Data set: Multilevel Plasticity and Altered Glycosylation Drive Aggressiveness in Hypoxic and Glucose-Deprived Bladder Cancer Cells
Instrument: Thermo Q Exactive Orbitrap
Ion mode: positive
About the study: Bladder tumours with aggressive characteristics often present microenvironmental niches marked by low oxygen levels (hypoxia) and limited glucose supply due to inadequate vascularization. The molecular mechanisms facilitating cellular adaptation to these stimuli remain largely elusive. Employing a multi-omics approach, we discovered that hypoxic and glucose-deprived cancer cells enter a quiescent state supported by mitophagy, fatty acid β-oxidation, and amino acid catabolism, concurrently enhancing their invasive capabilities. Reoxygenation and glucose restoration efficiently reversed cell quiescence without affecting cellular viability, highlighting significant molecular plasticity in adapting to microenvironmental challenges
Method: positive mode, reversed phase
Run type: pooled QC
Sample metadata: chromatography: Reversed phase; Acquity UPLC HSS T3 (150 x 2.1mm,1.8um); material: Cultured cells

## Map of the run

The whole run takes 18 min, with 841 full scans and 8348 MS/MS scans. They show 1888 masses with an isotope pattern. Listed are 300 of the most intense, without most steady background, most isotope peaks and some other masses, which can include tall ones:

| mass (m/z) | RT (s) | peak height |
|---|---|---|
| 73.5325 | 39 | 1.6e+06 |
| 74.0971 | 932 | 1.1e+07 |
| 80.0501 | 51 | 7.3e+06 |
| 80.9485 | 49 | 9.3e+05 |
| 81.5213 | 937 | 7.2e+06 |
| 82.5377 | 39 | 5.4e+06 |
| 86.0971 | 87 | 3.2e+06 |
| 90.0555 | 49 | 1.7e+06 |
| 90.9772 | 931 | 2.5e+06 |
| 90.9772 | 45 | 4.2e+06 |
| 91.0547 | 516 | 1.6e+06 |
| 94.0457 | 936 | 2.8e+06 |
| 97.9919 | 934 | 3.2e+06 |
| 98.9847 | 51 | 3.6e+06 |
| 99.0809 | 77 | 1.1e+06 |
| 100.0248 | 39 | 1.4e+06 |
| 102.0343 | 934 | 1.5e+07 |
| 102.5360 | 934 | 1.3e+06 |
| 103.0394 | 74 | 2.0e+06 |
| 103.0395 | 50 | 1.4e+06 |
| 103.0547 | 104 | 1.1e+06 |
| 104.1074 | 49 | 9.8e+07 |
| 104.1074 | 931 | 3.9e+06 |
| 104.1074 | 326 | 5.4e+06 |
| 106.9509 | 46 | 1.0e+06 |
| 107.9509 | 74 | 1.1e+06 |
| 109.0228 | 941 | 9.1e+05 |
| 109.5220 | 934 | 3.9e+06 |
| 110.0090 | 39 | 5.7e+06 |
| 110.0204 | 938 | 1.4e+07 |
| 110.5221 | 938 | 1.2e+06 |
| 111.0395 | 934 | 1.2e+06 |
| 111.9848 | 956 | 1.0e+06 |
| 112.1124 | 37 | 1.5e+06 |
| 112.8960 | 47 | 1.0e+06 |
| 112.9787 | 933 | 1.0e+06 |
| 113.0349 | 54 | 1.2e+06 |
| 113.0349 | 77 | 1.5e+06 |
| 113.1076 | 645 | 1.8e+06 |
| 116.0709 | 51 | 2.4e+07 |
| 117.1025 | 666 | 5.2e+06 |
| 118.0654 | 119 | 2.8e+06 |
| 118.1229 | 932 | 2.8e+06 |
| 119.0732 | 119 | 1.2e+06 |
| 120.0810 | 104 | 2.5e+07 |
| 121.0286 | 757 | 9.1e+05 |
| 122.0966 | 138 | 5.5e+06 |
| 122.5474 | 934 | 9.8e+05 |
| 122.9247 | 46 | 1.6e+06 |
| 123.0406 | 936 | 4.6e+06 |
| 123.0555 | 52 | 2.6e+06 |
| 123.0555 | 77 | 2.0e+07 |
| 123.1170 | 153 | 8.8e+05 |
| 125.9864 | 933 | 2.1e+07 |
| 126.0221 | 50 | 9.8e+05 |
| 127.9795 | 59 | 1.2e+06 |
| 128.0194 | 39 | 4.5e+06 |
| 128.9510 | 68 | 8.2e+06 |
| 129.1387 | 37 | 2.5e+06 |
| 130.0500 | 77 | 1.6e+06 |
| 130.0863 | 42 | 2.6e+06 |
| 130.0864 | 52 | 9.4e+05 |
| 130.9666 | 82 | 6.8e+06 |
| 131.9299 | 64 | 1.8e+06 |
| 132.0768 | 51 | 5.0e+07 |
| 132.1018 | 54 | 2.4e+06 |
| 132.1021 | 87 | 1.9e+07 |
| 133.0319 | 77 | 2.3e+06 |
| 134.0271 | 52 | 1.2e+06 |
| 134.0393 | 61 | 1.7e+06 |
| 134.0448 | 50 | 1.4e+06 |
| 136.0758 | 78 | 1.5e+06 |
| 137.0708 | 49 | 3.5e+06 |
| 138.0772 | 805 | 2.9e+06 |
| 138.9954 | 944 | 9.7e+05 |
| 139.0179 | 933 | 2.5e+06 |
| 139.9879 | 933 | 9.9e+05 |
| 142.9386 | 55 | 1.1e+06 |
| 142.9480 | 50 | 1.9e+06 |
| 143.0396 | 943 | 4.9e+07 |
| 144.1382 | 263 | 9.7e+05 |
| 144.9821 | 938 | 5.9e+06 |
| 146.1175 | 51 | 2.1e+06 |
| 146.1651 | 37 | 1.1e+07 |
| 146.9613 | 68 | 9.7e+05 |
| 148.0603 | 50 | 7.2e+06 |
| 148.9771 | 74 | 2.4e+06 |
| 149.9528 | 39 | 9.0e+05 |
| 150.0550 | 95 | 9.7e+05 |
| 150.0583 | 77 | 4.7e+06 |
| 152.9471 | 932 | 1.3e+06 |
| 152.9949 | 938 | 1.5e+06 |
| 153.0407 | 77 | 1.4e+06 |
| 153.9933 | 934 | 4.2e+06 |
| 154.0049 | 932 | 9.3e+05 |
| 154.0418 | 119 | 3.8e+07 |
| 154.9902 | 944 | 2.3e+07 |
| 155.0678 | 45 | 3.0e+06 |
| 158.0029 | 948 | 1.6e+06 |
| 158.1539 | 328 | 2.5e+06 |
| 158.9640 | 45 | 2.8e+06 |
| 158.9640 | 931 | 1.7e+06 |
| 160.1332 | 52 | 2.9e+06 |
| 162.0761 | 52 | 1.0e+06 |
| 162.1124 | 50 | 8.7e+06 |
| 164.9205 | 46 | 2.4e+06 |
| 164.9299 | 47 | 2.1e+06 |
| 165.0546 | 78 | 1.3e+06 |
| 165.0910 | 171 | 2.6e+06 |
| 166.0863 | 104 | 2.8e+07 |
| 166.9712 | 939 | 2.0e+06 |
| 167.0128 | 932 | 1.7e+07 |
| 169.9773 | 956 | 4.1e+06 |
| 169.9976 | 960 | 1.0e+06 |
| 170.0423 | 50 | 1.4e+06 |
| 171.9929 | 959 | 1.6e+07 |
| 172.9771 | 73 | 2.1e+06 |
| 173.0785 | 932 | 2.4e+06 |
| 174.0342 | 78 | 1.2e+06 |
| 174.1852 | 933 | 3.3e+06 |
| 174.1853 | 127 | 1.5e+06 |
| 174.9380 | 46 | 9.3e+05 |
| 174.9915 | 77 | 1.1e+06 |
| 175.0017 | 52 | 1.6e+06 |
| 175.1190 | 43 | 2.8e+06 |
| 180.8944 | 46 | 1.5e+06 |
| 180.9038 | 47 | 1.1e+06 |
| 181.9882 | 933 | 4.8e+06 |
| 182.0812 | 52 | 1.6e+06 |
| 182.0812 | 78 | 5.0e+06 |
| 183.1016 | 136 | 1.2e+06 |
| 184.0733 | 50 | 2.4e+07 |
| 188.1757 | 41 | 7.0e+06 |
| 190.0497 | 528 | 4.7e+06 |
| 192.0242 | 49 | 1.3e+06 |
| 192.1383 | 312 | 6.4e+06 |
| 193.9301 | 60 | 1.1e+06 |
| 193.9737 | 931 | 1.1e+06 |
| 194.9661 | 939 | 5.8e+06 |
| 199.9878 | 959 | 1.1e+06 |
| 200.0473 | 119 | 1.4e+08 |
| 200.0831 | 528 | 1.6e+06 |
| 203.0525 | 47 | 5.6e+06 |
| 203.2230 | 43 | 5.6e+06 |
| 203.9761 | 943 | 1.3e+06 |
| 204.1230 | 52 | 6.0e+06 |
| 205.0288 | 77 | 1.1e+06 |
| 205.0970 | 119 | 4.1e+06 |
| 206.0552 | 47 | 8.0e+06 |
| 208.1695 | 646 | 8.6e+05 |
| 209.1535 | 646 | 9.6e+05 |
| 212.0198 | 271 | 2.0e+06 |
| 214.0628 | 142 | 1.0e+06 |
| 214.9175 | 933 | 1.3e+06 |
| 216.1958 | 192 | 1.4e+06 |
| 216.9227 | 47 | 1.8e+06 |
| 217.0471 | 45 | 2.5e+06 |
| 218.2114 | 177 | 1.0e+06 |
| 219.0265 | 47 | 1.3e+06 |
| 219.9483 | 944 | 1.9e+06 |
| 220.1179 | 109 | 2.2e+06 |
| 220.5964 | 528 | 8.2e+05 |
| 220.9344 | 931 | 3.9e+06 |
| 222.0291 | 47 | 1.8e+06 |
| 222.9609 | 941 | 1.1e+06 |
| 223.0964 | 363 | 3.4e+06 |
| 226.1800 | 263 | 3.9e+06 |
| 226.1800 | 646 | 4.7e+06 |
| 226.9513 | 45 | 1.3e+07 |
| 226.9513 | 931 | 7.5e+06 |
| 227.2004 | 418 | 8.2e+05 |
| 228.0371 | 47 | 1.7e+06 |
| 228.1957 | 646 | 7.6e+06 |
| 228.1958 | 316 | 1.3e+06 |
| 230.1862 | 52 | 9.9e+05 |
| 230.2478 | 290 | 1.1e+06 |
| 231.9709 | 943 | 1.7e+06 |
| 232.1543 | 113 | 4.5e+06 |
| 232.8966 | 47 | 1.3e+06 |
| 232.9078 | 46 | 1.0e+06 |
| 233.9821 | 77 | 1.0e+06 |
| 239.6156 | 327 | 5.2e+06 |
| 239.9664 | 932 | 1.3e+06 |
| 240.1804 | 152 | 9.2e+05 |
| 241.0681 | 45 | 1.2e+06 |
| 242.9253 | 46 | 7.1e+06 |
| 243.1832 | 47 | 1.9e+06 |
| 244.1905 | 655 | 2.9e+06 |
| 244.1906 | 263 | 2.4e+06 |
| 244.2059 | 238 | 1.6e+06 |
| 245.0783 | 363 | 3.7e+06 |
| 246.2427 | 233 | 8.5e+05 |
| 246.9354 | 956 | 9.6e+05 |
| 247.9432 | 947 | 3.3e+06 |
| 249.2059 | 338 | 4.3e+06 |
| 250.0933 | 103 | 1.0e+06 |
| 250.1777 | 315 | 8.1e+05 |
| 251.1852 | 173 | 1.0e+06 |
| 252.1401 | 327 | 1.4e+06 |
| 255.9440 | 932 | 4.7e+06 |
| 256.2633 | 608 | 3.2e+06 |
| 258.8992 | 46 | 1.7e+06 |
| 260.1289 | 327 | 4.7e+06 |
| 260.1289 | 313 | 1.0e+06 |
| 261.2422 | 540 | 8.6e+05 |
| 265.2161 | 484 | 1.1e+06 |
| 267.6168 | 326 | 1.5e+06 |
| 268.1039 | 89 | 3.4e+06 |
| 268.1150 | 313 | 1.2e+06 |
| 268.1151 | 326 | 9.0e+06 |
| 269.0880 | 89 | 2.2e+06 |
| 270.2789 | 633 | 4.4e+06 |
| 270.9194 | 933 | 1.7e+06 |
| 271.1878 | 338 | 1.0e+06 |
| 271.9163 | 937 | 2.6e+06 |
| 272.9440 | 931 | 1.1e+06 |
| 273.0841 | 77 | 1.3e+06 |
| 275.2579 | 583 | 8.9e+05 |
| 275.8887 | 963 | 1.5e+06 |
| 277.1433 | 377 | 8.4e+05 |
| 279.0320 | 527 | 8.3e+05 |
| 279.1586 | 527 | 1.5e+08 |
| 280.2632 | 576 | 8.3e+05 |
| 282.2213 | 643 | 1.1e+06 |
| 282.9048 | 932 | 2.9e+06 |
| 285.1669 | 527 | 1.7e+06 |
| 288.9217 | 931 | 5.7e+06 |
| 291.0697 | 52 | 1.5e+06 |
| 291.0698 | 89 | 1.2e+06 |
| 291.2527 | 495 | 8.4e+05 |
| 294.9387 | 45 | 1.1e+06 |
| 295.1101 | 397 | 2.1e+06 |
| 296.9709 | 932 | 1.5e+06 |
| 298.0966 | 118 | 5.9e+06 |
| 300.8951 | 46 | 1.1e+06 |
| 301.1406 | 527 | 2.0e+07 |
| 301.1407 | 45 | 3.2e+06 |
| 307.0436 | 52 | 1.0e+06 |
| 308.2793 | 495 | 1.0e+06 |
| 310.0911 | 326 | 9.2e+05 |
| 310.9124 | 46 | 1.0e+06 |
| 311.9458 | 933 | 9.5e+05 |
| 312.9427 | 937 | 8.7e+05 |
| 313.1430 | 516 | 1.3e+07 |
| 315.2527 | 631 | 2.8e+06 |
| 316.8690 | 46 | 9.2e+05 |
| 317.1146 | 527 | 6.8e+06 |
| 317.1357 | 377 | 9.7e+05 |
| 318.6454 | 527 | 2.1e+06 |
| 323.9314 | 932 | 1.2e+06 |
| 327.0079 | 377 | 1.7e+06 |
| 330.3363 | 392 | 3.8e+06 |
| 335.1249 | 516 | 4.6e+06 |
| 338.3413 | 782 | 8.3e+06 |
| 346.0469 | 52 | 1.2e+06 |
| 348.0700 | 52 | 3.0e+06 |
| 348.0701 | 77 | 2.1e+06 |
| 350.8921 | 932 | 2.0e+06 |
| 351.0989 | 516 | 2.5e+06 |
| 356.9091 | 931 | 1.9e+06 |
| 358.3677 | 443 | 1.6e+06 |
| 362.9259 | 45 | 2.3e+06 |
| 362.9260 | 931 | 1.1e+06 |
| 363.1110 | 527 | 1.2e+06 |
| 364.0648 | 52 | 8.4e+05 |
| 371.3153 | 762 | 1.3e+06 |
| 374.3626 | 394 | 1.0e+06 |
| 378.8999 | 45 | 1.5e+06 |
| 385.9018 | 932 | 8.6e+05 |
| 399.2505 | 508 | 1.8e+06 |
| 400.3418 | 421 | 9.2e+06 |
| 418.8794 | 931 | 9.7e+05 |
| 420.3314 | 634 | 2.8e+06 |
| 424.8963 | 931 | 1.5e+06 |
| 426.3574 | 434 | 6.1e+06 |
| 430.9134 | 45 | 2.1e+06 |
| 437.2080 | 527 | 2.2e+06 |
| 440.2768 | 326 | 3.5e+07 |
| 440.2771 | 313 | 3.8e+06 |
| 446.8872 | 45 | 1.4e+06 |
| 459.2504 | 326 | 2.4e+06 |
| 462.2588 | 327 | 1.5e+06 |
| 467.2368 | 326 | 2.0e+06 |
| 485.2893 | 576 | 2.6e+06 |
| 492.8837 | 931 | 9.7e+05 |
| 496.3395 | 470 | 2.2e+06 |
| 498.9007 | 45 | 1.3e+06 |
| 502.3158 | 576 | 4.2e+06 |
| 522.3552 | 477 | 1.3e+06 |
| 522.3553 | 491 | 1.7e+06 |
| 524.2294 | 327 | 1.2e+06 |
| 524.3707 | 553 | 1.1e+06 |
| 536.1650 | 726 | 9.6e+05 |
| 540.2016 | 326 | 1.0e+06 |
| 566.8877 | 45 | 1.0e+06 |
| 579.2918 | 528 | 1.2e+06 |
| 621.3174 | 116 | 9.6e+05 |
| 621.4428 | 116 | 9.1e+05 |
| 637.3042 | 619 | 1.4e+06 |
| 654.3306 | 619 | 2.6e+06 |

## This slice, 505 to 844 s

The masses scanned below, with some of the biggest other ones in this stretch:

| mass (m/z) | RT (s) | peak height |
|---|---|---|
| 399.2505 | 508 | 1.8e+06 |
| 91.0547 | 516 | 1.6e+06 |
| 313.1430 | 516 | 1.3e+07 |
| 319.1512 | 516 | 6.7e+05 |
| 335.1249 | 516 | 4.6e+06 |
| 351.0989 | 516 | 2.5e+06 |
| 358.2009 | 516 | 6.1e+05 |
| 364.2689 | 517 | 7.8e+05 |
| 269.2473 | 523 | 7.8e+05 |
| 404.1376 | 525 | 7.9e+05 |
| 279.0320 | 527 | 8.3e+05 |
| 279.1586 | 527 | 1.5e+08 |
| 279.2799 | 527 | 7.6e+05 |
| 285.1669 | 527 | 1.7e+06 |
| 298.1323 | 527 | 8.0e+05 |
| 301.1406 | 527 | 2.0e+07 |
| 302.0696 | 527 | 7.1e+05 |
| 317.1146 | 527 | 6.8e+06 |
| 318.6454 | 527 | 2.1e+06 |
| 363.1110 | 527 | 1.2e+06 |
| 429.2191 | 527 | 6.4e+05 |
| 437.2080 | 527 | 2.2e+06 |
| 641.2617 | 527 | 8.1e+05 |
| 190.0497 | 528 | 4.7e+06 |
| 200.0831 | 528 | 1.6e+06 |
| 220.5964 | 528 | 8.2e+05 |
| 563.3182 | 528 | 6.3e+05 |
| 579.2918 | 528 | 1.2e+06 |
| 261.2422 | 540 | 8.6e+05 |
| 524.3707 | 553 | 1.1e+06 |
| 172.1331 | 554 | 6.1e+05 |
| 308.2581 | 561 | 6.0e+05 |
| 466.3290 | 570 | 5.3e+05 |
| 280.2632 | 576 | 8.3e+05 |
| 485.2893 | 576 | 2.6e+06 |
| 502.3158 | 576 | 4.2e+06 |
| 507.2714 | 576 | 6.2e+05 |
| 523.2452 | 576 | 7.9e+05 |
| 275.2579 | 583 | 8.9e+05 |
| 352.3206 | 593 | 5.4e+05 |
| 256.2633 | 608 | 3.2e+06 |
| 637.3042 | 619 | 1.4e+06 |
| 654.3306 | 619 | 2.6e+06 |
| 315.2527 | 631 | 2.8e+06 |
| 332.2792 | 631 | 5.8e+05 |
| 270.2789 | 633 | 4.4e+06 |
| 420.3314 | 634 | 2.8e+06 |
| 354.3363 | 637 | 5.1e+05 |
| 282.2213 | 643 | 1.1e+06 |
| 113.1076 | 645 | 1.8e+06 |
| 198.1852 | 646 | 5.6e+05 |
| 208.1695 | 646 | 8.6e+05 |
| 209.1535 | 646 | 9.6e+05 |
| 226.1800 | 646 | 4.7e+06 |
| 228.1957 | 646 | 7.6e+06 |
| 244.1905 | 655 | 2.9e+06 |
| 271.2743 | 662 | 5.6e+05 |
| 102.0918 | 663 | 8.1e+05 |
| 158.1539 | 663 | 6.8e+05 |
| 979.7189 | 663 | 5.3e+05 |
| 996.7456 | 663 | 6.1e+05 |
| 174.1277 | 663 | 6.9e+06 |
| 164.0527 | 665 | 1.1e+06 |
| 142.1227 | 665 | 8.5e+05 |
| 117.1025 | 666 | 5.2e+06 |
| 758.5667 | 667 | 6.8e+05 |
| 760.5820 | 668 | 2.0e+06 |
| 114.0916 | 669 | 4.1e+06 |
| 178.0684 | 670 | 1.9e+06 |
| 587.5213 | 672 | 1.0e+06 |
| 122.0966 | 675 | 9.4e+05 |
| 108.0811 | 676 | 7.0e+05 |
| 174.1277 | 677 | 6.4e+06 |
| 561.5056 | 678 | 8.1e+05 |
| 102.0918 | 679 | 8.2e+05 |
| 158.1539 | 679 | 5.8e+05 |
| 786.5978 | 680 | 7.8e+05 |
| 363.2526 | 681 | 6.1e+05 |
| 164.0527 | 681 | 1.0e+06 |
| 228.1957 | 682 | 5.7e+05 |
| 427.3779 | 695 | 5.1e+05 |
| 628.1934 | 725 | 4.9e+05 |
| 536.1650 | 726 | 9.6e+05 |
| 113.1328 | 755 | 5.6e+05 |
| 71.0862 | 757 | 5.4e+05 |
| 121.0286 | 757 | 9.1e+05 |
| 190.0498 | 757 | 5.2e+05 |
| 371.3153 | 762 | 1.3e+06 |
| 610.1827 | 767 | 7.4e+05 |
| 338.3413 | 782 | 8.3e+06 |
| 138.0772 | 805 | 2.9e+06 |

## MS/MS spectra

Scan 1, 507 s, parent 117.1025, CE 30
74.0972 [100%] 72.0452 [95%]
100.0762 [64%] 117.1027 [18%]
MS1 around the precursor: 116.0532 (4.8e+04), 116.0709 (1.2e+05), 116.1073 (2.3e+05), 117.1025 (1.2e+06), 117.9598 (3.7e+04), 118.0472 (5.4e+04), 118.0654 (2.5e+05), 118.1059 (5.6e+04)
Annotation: Precursor loses NH3 to 100.0762, HNCO to 74.0972, C2H7N to 72.0452. [M+H]+ of C5H12N2O, probably 1,1-diethylurea, CCN(CC)C(N)=O.
Possible structures for C5H12N2O [M+H]+ (probability): 1,1-diethylurea, CCN(CC)C(N)=O 0.75; not listed 0.25

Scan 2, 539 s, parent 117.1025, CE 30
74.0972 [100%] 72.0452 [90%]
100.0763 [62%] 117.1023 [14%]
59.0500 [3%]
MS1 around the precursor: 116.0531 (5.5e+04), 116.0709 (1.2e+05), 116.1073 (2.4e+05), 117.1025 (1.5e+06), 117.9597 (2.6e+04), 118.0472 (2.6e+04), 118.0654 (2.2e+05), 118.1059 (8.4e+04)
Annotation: Composition C5H13N2O+; not identified further.

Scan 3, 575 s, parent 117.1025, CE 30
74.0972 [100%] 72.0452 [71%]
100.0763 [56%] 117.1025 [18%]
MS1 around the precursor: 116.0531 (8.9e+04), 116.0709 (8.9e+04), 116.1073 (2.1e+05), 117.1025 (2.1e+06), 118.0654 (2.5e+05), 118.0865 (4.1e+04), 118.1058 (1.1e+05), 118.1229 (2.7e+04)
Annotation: Precursor loses NH3 to 100.0763, HNCO to 74.0972, C2H7N to 72.0452. [M+H]+ of C5H12N2O, probably 1,1-diethylurea, CCN(CC)C(N)=O.
Possible structures for C5H12N2O [M+H]+ (probability): 1,1-diethylurea, CCN(CC)C(N)=O 0.75; not listed 0.25

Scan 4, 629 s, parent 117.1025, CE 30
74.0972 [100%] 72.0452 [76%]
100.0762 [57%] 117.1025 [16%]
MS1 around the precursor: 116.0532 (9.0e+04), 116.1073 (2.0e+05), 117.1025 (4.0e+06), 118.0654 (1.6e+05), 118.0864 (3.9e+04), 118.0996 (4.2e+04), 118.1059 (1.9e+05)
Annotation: Precursor loses NH3 to 100.0762, HNCO to 74.0972, C2H7N to 72.0452. [M+H]+ of C5H12N2O, probably 1,1-diethylurea, CCN(CC)C(N)=O.
Possible structures for C5H12N2O [M+H]+ (probability): 1,1-diethylurea, CCN(CC)C(N)=O 0.75; not listed 0.25

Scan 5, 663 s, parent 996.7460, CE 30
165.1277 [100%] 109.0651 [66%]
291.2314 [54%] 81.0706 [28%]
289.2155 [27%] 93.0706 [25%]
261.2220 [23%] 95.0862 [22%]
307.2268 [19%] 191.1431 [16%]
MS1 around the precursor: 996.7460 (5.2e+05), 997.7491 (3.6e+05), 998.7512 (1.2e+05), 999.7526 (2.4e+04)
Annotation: Low-mass fragments fit 109.0651 C7H9O+, 95.0862 C7H11+, 93.0706 C7H9+, 81.0706 C6H9+. No formula scored well. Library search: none.

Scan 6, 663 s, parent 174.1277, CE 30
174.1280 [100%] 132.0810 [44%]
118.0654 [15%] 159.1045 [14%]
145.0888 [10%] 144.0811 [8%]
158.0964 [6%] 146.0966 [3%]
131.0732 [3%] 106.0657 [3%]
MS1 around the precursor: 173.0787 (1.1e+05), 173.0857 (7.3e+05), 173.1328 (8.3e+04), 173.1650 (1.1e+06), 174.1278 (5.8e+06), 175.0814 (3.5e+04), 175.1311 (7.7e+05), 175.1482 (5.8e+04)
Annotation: [M+H]+ of 2,2,4-Trimethyl-1,2-dihydroquinoline (C12H15N); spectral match. CC1=CC(C)(C)Nc2ccccc21

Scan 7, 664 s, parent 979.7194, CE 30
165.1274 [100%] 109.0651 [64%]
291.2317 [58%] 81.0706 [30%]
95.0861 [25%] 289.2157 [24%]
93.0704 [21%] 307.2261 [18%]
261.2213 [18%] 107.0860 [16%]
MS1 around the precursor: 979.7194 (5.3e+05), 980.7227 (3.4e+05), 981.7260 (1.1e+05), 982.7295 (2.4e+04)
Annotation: Low-mass fragments fit 109.0651 C7H9O+, 107.0860 C8H11+, 95.0861 C7H11+, 93.0704 C7H9+, 81.0706 C6H9+. No formula scored well. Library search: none.

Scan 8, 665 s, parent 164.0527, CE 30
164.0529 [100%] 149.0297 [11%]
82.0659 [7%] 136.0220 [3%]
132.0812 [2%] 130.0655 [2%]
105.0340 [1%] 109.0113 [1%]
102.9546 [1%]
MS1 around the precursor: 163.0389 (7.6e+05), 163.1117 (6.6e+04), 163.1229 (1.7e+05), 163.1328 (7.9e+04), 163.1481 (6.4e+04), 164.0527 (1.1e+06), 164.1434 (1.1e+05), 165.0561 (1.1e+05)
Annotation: Ion C9H10NS+, likely [M+H]+ of C9H9NS; structure open.
Possible structures for C9H9NS [M+H]+ (probability): 2-ethyl-1,3-benzothiazole, CCc1nc2ccccc2s1 0.21; not listed 0.79

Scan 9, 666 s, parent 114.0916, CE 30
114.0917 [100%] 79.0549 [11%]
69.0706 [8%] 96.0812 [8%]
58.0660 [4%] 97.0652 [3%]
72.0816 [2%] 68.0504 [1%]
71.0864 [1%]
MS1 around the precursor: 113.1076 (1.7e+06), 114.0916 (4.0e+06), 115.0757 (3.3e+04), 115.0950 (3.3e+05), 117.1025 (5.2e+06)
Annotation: Neutral formula C6H11NO ([M+H]+); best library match Caprolactam, SMILES O=C1CCCCCN1. The spectrum does not separate it from Cyclohexanone oxime (ON=C1CCCCC1).

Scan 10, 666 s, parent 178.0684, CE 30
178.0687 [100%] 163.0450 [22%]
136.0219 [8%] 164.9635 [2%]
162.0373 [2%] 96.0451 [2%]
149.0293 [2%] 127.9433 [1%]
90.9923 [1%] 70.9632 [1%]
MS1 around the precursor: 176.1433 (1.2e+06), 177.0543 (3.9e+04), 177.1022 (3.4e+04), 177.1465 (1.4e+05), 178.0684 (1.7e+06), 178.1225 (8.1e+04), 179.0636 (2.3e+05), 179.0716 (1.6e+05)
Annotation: Ion C10H12NS+, likely [M+H]+ of C10H11NS; structure open.
Possible structures for C10H11NS [M+H]+ (probability): 2-propan-2-yl-1,3-benzothiazole, CC(C)c1nc2ccccc2s1 0.07; 2-propan-2-ylthieno[2,3-b]pyridine, CC(C)c1cc2cccnc2s1 0.04; not listed 0.89

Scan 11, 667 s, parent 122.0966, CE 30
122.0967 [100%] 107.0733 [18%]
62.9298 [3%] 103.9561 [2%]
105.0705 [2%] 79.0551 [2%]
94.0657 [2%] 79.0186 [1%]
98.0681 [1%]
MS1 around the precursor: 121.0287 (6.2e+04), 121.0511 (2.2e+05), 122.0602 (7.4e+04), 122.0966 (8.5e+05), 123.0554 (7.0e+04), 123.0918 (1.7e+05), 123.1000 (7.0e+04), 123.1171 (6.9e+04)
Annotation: Ion C8H12N+, likely [M+H]+ of C8H11N; structure open.
Possible structures for C8H11N [M+H]+ (probability): 2,5-Xylidine, Cc1ccc(C)c(N)c1 0.29; 2,4-Dimethylaniline, Cc1ccc(N)c(C)c1 0.10; 3,4-Dimethylaniline, Cc1ccc(N)cc1C 0.10; not listed 0.51

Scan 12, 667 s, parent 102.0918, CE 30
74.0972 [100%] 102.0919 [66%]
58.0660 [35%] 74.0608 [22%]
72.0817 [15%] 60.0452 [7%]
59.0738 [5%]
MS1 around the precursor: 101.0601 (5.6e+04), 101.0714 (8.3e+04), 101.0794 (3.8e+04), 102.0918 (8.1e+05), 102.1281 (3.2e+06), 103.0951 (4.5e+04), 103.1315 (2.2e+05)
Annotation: Composition C5H12NO+; not identified further.

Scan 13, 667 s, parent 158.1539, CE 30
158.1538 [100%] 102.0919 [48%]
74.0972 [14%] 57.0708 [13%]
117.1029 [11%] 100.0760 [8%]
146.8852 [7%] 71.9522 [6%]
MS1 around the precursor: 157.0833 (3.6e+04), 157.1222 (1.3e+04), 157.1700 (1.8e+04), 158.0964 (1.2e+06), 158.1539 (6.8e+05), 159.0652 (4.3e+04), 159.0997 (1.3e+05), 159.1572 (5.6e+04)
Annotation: Ion C9H20NO+, likely [M+H]+ of C9H19NO; structure open.
Possible structures for C9H19NO [M+H]+ (probability): isovaleryl diethylamide, CCN(CC)C(=O)CC(C)C 0.08; N,N-diethylpentanamide, CCCCC(=O)N(CC)CC 0.04; N-(2-methylpropyl)pentanamide, CCCCC(=O)NCC(C)C 0.03; not listed 0.85

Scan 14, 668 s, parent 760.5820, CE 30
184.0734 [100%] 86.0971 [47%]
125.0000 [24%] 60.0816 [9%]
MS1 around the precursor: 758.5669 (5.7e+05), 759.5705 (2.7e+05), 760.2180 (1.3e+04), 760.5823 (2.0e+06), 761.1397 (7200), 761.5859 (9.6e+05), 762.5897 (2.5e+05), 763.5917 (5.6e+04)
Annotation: [M+H]+ of PC 34:1, C42H82NO8P (rule-based lipid annotation).

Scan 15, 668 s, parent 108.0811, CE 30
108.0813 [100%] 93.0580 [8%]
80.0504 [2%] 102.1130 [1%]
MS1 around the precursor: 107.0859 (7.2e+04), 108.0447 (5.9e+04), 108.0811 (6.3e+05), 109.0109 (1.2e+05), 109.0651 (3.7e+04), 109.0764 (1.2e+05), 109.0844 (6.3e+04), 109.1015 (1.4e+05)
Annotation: Composition C7H10N+; not identified further.
Possible structures for C7H9N [M+H]+ (probability): 3-ethylpyridine, CCc1cccnc1 0.37; 4-Methylaniline, Cc1ccc(N)cc1 0.10; N-Methylaniline, CNc1ccccc1 0.08; not listed 0.45

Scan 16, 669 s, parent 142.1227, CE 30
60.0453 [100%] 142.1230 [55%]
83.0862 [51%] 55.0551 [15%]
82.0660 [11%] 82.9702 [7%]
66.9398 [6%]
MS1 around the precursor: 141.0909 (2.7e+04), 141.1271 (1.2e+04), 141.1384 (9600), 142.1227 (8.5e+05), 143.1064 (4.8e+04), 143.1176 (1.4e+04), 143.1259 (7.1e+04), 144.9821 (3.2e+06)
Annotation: Composition C8H16NO+; not identified further.

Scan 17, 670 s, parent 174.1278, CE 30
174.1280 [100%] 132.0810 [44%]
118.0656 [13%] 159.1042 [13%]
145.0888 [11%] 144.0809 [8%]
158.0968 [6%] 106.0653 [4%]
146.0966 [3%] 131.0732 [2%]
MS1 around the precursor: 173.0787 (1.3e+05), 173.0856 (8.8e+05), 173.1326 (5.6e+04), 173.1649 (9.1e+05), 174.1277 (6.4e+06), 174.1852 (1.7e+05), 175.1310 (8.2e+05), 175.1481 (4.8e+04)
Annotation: Putatively 2,2,4-Trimethyl-1,2-dihydroquinoline (C12H15N, [M+H]+): CC1=CC(C)(C)Nc2ccccc21

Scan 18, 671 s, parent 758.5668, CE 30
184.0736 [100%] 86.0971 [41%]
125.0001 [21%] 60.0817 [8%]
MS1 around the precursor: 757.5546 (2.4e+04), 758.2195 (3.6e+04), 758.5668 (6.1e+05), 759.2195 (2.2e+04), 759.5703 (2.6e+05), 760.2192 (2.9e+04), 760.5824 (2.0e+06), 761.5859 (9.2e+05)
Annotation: Fragments are those of a phosphatidylcholine. Mass fits PC 34:2, C42H80NO8P, as [M+H]+.

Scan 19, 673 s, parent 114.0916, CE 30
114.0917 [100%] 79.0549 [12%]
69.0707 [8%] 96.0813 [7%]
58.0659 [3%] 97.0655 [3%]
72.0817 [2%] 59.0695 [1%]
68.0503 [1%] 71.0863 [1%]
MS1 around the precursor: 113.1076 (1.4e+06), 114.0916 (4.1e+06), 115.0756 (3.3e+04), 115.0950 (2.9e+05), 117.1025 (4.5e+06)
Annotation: Caprolactam, C6H11NO, [M+H]+, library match (level 2). SMILES O=C1CCCCCN1 The isomer Cyclohexanone oxime (ON=C1CCCCC1) fits about as well.

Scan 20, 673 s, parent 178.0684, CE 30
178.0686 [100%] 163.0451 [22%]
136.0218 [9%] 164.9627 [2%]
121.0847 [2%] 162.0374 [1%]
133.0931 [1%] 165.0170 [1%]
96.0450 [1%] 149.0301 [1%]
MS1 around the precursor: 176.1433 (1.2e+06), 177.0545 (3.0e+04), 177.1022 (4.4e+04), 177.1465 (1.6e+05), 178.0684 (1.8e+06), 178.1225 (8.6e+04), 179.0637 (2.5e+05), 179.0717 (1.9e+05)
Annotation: Ion C10H12NS+, likely [M+H]+ of C10H11NS; structure open.
Possible structures for C10H11NS [M+H]+ (probability): 2-propan-2-yl-1,3-benzothiazole, CC(C)c1nc2ccccc2s1 0.07; 2-propan-2-ylthieno[2,3-b]pyridine, CC(C)c1cc2cccnc2s1 0.04; not listed 0.89

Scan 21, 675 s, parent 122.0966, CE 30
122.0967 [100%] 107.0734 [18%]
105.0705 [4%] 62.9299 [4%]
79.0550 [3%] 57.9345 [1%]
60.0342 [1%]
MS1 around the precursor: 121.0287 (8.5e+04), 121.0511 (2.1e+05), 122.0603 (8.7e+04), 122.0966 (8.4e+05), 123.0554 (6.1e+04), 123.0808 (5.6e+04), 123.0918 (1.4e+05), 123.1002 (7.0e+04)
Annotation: Ion C8H12N+, likely [M+H]+ of C8H11N; structure open.

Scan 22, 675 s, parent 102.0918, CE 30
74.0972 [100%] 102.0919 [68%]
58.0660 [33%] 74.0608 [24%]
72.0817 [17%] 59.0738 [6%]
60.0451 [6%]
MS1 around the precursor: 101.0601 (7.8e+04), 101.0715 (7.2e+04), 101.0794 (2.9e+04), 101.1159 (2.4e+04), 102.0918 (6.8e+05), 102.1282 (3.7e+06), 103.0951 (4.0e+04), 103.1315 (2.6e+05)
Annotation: Composition C5H12NO+; not identified further.

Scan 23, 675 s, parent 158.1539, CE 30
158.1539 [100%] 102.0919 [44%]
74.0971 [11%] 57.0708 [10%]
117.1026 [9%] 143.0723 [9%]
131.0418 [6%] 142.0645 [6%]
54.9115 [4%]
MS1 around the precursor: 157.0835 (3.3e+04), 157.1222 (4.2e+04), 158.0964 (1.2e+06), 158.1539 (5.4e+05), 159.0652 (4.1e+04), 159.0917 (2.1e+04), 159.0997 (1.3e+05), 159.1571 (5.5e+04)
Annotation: Composition C9H20NO+; not identified further.
Possible structures for C9H19NO [M+H]+ (probability): N,N-dibutylformamide, CCCCN(C=O)CCCC 0.10; not listed 0.90

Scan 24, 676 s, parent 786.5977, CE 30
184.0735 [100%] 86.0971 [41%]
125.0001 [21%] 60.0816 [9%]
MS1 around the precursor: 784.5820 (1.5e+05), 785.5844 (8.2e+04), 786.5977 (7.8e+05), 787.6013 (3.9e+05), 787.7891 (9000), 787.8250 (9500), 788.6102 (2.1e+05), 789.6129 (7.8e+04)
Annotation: phosphatidylcholine; PC 36:2; C44H84NO8P; [M+H]+.

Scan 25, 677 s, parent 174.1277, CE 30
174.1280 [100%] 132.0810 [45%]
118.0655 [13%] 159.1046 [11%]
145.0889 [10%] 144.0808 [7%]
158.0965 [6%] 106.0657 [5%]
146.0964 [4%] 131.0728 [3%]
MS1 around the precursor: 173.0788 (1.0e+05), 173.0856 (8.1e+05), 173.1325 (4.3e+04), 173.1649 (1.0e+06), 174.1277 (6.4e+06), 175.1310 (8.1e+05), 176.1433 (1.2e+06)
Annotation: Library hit: 2,2,4-Trimethyl-1,2-dihydroquinoline; C12H15N; [M+H]+; CC1=CC(C)(C)Nc2ccccc21.

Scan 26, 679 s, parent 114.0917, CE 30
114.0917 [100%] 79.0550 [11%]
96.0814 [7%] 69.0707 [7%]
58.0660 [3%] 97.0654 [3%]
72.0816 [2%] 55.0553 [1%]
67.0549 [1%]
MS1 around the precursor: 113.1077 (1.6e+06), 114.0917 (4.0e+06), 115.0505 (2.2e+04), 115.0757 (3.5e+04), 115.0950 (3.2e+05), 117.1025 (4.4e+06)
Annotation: Composition C6H12NO+; not identified further.

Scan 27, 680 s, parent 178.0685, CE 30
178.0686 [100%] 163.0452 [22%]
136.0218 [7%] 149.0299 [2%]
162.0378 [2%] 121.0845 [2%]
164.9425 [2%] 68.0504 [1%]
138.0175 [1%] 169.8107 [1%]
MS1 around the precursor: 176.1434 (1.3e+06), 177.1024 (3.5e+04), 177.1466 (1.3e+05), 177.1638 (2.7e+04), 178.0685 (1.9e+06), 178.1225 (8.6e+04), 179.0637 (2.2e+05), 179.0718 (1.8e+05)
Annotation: Ion C10H12NS+, likely [M+H]+ of C10H11NS; structure open.
Possible structures for C10H11NS [M+H]+ (probability): 2-propan-2-yl-1,3-benzothiazole, CC(C)c1nc2ccccc2s1 0.07; 2-propan-2-ylthieno[2,3-b]pyridine, CC(C)c1cc2cccnc2s1 0.04; not listed 0.89

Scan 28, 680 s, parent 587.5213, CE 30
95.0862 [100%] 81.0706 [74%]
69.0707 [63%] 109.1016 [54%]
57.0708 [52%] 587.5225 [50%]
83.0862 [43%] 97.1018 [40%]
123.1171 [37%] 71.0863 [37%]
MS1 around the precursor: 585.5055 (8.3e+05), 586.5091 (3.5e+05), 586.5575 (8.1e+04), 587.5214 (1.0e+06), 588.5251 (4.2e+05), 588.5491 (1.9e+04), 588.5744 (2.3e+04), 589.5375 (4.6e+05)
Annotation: Low-mass fragments fit 109.1016 C8H13+, 95.0862 C7H11+, 81.0706 C6H9+, 69.0707 C5H9+, 57.0708 C4H9+. Ranked ion formulas (unconfirmed): C39H71OS+ 0.40. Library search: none.

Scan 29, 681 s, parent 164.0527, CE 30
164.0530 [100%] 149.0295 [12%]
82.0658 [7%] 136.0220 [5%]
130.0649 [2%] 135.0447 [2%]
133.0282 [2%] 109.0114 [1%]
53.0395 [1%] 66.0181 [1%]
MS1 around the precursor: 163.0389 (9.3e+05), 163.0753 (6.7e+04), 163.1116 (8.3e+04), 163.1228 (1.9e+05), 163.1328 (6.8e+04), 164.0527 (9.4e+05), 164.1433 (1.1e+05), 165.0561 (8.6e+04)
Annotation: Ion C9H10NS+, likely [M+H]+ of C9H9NS; structure open.
Possible structures for C9H9NS [M+H]+ (probability): 2-ethyl-1,3-benzothiazole, CCc1nc2ccccc2s1 0.43; not listed 0.57

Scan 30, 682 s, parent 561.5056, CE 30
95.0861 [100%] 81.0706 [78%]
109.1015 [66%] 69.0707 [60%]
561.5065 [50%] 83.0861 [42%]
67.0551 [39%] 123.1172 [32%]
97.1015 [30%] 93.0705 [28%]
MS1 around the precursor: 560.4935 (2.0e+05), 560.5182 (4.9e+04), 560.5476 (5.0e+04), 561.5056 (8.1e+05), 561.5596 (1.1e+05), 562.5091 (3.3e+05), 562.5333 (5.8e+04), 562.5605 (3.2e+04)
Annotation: Formula only (level 4): ion C37H69OS+; adduct uncertain.

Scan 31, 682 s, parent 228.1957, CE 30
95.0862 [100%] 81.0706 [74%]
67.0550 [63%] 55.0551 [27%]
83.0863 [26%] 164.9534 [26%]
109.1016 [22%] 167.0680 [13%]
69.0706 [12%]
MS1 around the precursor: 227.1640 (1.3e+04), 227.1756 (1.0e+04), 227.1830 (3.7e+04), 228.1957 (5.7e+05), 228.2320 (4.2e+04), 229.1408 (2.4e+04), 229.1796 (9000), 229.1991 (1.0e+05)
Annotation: Composition C13H26NO2+; not identified further.

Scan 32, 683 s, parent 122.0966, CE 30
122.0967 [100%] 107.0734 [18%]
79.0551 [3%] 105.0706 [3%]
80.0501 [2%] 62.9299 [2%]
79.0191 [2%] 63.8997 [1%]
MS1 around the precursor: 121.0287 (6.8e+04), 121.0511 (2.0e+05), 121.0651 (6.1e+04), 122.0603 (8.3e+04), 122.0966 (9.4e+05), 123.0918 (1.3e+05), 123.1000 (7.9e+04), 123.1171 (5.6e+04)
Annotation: Ion C8H12N+, likely [M+H]+ of C8H11N; structure open. Likely class: Benzene and substituted derivatives.
Possible structures for C8H11N [M+H]+ (probability): 2,5-Xylidine, Cc1ccc(C)c(N)c1 0.31; 3,4-Dimethylaniline, Cc1ccc(N)cc1C 0.14; 3,5-Xylidine, Cc1cc(C)cc(N)c1 0.12; not listed 0.43

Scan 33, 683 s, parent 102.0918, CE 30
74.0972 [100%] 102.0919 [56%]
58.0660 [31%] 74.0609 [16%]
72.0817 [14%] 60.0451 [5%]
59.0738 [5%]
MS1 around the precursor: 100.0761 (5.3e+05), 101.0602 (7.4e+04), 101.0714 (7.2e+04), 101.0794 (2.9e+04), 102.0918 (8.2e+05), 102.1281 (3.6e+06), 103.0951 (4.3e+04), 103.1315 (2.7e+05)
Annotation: Composition C5H12NO+; not identified further.

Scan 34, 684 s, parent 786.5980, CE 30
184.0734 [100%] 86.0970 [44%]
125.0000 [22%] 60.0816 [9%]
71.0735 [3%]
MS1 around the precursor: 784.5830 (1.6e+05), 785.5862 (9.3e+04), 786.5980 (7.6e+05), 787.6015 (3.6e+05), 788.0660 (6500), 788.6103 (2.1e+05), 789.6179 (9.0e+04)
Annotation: Lipid: PC 36:2 (C44H84NO8P, [M+H]+).

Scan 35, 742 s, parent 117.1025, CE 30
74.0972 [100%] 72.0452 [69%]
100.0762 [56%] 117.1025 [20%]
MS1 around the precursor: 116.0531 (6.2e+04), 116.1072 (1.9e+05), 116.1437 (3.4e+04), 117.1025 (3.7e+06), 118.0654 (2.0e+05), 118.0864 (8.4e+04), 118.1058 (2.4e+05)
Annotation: Precursor loses NH3 to 100.0762, HNCO to 74.0972, C2H7N to 72.0452. [M+H]+ of C5H12N2O, probably 1,1-diethylurea, CCN(CC)C(N)=O. Likely class: Organic carbonic acids and derivatives.
Possible structures for C5H12N2O [M+H]+ (probability): 1,1-diethylurea, CCN(CC)C(N)=O 0.75; not listed 0.25

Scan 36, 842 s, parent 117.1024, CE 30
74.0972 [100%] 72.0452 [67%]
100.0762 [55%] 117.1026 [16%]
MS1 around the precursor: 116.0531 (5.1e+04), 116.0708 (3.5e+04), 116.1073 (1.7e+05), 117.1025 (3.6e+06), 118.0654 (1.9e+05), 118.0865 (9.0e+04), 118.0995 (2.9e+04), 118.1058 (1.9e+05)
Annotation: Precursor loses NH3 to 100.0762, HNCO to 74.0972, C2H7N to 72.0452. [M+H]+ of C5H12N2O, probably 1,1-diethylurea, CCN(CC)C(N)=O.
Possible structures for C5H12N2O [M+H]+ (probability): 1,1-diethylurea, CCN(CC)C(N)=O 0.75; not listed 0.25

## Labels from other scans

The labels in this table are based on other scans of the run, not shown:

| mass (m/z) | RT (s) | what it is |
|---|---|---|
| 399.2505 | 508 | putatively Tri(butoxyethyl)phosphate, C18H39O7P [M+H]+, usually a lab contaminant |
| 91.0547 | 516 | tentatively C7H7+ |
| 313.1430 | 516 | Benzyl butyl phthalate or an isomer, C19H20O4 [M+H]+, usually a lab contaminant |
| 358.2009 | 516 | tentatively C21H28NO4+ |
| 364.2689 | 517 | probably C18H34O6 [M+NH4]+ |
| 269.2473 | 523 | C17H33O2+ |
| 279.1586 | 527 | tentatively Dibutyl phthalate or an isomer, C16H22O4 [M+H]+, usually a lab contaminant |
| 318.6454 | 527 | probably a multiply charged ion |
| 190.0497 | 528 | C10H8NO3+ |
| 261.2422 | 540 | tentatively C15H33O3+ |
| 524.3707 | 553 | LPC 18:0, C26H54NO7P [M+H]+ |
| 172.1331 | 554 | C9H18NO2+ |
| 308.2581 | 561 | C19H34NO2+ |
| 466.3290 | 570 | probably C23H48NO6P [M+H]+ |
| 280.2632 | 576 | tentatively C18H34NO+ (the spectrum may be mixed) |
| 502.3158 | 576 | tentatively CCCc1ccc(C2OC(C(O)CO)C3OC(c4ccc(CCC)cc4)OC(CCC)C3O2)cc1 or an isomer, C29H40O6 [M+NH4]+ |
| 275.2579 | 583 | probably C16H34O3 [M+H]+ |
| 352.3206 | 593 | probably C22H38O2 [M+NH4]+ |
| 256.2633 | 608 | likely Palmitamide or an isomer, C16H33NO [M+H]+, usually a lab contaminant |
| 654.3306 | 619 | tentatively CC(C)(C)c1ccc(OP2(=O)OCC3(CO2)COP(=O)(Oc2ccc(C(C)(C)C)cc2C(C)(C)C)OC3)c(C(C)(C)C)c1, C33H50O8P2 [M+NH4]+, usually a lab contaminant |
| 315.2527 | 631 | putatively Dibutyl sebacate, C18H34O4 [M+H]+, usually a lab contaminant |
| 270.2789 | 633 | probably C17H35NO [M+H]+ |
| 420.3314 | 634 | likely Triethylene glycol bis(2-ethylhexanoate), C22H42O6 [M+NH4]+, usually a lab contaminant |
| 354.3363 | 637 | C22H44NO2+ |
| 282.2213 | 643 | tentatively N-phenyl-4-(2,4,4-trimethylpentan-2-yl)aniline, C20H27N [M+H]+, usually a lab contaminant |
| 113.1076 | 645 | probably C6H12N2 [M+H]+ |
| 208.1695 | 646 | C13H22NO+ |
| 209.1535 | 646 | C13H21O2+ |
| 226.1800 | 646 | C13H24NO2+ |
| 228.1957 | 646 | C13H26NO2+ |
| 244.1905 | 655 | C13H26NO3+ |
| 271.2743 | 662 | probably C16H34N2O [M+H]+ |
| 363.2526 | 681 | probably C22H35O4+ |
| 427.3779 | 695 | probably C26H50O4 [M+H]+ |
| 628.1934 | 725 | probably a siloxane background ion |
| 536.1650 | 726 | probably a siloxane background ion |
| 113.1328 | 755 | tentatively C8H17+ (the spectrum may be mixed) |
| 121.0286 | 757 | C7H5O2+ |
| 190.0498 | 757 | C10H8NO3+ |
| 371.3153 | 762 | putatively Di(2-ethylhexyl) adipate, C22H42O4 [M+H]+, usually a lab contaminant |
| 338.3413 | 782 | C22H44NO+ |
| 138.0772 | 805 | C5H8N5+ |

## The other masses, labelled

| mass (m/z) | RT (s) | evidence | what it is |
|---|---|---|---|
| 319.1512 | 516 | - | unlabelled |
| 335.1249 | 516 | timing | probably [M+Na]+ of the molecule that gives 313.1430 (Benzyl butyl phthalate or an isomer), usually a lab contaminant |
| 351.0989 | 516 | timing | probably [M+K]+ of the molecule that gives 313.1430 (Benzyl butyl phthalate or an isomer), usually a lab contaminant |
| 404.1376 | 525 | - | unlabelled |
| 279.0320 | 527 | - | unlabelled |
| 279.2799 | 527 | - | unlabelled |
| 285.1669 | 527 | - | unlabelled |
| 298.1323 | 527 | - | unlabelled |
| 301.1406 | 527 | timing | probably [M+Na]+ of the molecule that gives 279.1586 (tentatively Dibutyl phthalate or an isomer), usually a lab contaminant |
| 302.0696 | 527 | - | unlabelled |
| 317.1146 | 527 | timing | probably [M+K]+ of the molecule that gives 279.1586 (tentatively Dibutyl phthalate or an isomer), usually a lab contaminant |
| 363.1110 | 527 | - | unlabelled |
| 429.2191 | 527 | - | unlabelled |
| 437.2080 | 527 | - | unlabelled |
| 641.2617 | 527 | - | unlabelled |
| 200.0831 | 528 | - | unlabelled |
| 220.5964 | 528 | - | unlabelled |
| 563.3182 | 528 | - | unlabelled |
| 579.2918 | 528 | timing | probably [2M+Na]+ of the molecule that gives 279.1586 (tentatively Dibutyl phthalate or an isomer), usually a lab contaminant |
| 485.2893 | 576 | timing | probably [M+H]+ of the molecule that gives 502.3158 (C29H40O6) |
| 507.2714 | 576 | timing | probably [M+Na]+ of the molecule that gives 502.3158 (C29H40O6) |
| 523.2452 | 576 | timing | probably [M+K]+ of the molecule that gives 502.3158 (C29H40O6) |
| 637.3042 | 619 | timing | probably [M+H]+ of the molecule that gives 654.3306 (C33H50O8P2), usually a lab contaminant |
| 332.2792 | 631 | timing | probably [M+NH4]+ of the molecule that gives 315.2527 (putatively Dibutyl sebacate), usually a lab contaminant |
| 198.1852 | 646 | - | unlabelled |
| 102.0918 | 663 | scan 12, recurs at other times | C5H12NO+ (perhaps background, or a peak's tail) |
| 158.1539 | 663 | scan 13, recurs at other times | probably C9H19NO [M+H]+ (perhaps background, or a peak's tail) |
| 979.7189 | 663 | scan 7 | unlabelled |
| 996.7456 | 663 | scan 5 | unlabelled |
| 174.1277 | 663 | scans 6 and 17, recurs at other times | putatively 2,2,4-Trimethyl-1,2-dihydroquinoline, C12H15N [M+H]+, usually a lab contaminant (perhaps background, or a peak's tail) |
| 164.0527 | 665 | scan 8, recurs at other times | probably C9H9NS [M+H]+ (perhaps background, or a peak's tail) |
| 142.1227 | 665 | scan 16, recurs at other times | C8H16NO+ (perhaps background, or a peak's tail) |
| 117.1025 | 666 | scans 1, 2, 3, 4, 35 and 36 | likely 1,1-diethylurea, C5H12N2O [M+H]+, usually a lab contaminant |
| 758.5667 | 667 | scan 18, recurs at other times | PC 34:2, C42H80NO8P [M+H]+ (perhaps background, or a peak's tail) |
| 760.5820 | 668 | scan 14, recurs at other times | PC 34:1, C42H82NO8P [M+H]+ (perhaps background, or a peak's tail) |
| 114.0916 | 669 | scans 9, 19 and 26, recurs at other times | putatively Caprolactam or an isomer, C6H11NO [M+H]+, usually a lab contaminant (perhaps background, or a peak's tail) |
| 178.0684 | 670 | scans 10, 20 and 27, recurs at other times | probably C10H11NS [M+H]+ (perhaps background, or a peak's tail) |
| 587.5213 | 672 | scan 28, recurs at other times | unlabelled (perhaps background, or a peak's tail) |
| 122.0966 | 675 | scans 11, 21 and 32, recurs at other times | probably C8H11N [M+H]+ (perhaps background, or a peak's tail) |
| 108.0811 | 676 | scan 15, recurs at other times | C7H10N+ (perhaps background, or a peak's tail) |
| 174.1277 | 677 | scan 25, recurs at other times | putatively 2,2,4-Trimethyl-1,2-dihydroquinoline, C12H15N [M+H]+, usually a lab contaminant (perhaps background, or a peak's tail) |
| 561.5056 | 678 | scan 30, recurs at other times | C37H69OS+ (perhaps background, or a peak's tail) |
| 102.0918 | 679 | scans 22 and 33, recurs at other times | C5H12NO+ (perhaps background, or a peak's tail) |
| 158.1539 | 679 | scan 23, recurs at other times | C9H20NO+ (perhaps background, or a peak's tail) |
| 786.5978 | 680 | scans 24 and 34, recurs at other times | PC 36:2, C44H84NO8P [M+H]+ (perhaps background, or a peak's tail) |
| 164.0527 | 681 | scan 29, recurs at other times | probably C9H9NS [M+H]+ (perhaps background, or a peak's tail) |
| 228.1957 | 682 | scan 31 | C13H26NO2+ |
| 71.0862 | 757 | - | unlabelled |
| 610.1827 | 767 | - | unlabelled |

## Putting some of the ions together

- At 516 s, 3 masses probably come from one molecule, Benzyl butyl phthalate or an isomer (C19H20O4), usually a lab contaminant: 313.1430 [M+H]+, 335.1249 [M+Na]+ and 351.0989 [M+K]+.
- At 527 s, 4 masses probably come from one molecule, tentatively Dibutyl phthalate or an isomer (C16H22O4), usually a lab contaminant: 279.1586 [M+H]+, 301.1406 [M+Na]+, 317.1146 [M+K]+ and 579.2918 [2M+Na]+.
- At 576 s, 4 masses probably come from one molecule, tentatively CCCc1ccc(C2OC(C(O)CO)C3OC(c4ccc(CCC)cc4)OC(CCC)C3O2)cc1 or an isomer (C29H40O6): 502.3158 [M+NH4]+, 485.2893 [M+H]+, 507.2714 [M+Na]+ and 523.2452 [M+K]+.
- At 619 s, 2 masses probably come from one molecule, tentatively CC(C)(C)c1ccc(OP2(=O)OCC3(CO2)COP(=O)(Oc2ccc(C(C)(C)C)cc2C(C)(C)C)OC3)c(C(C)(C)C)c1 (C33H50O8P2), usually a lab contaminant: 654.3306 [M+NH4]+ and 637.3042 [M+H]+.
- At 631 s, 2 masses probably come from one molecule, putatively Dibutyl sebacate (C18H34O4), usually a lab contaminant: 315.2527 [M+H]+ and 332.2792 [M+NH4]+.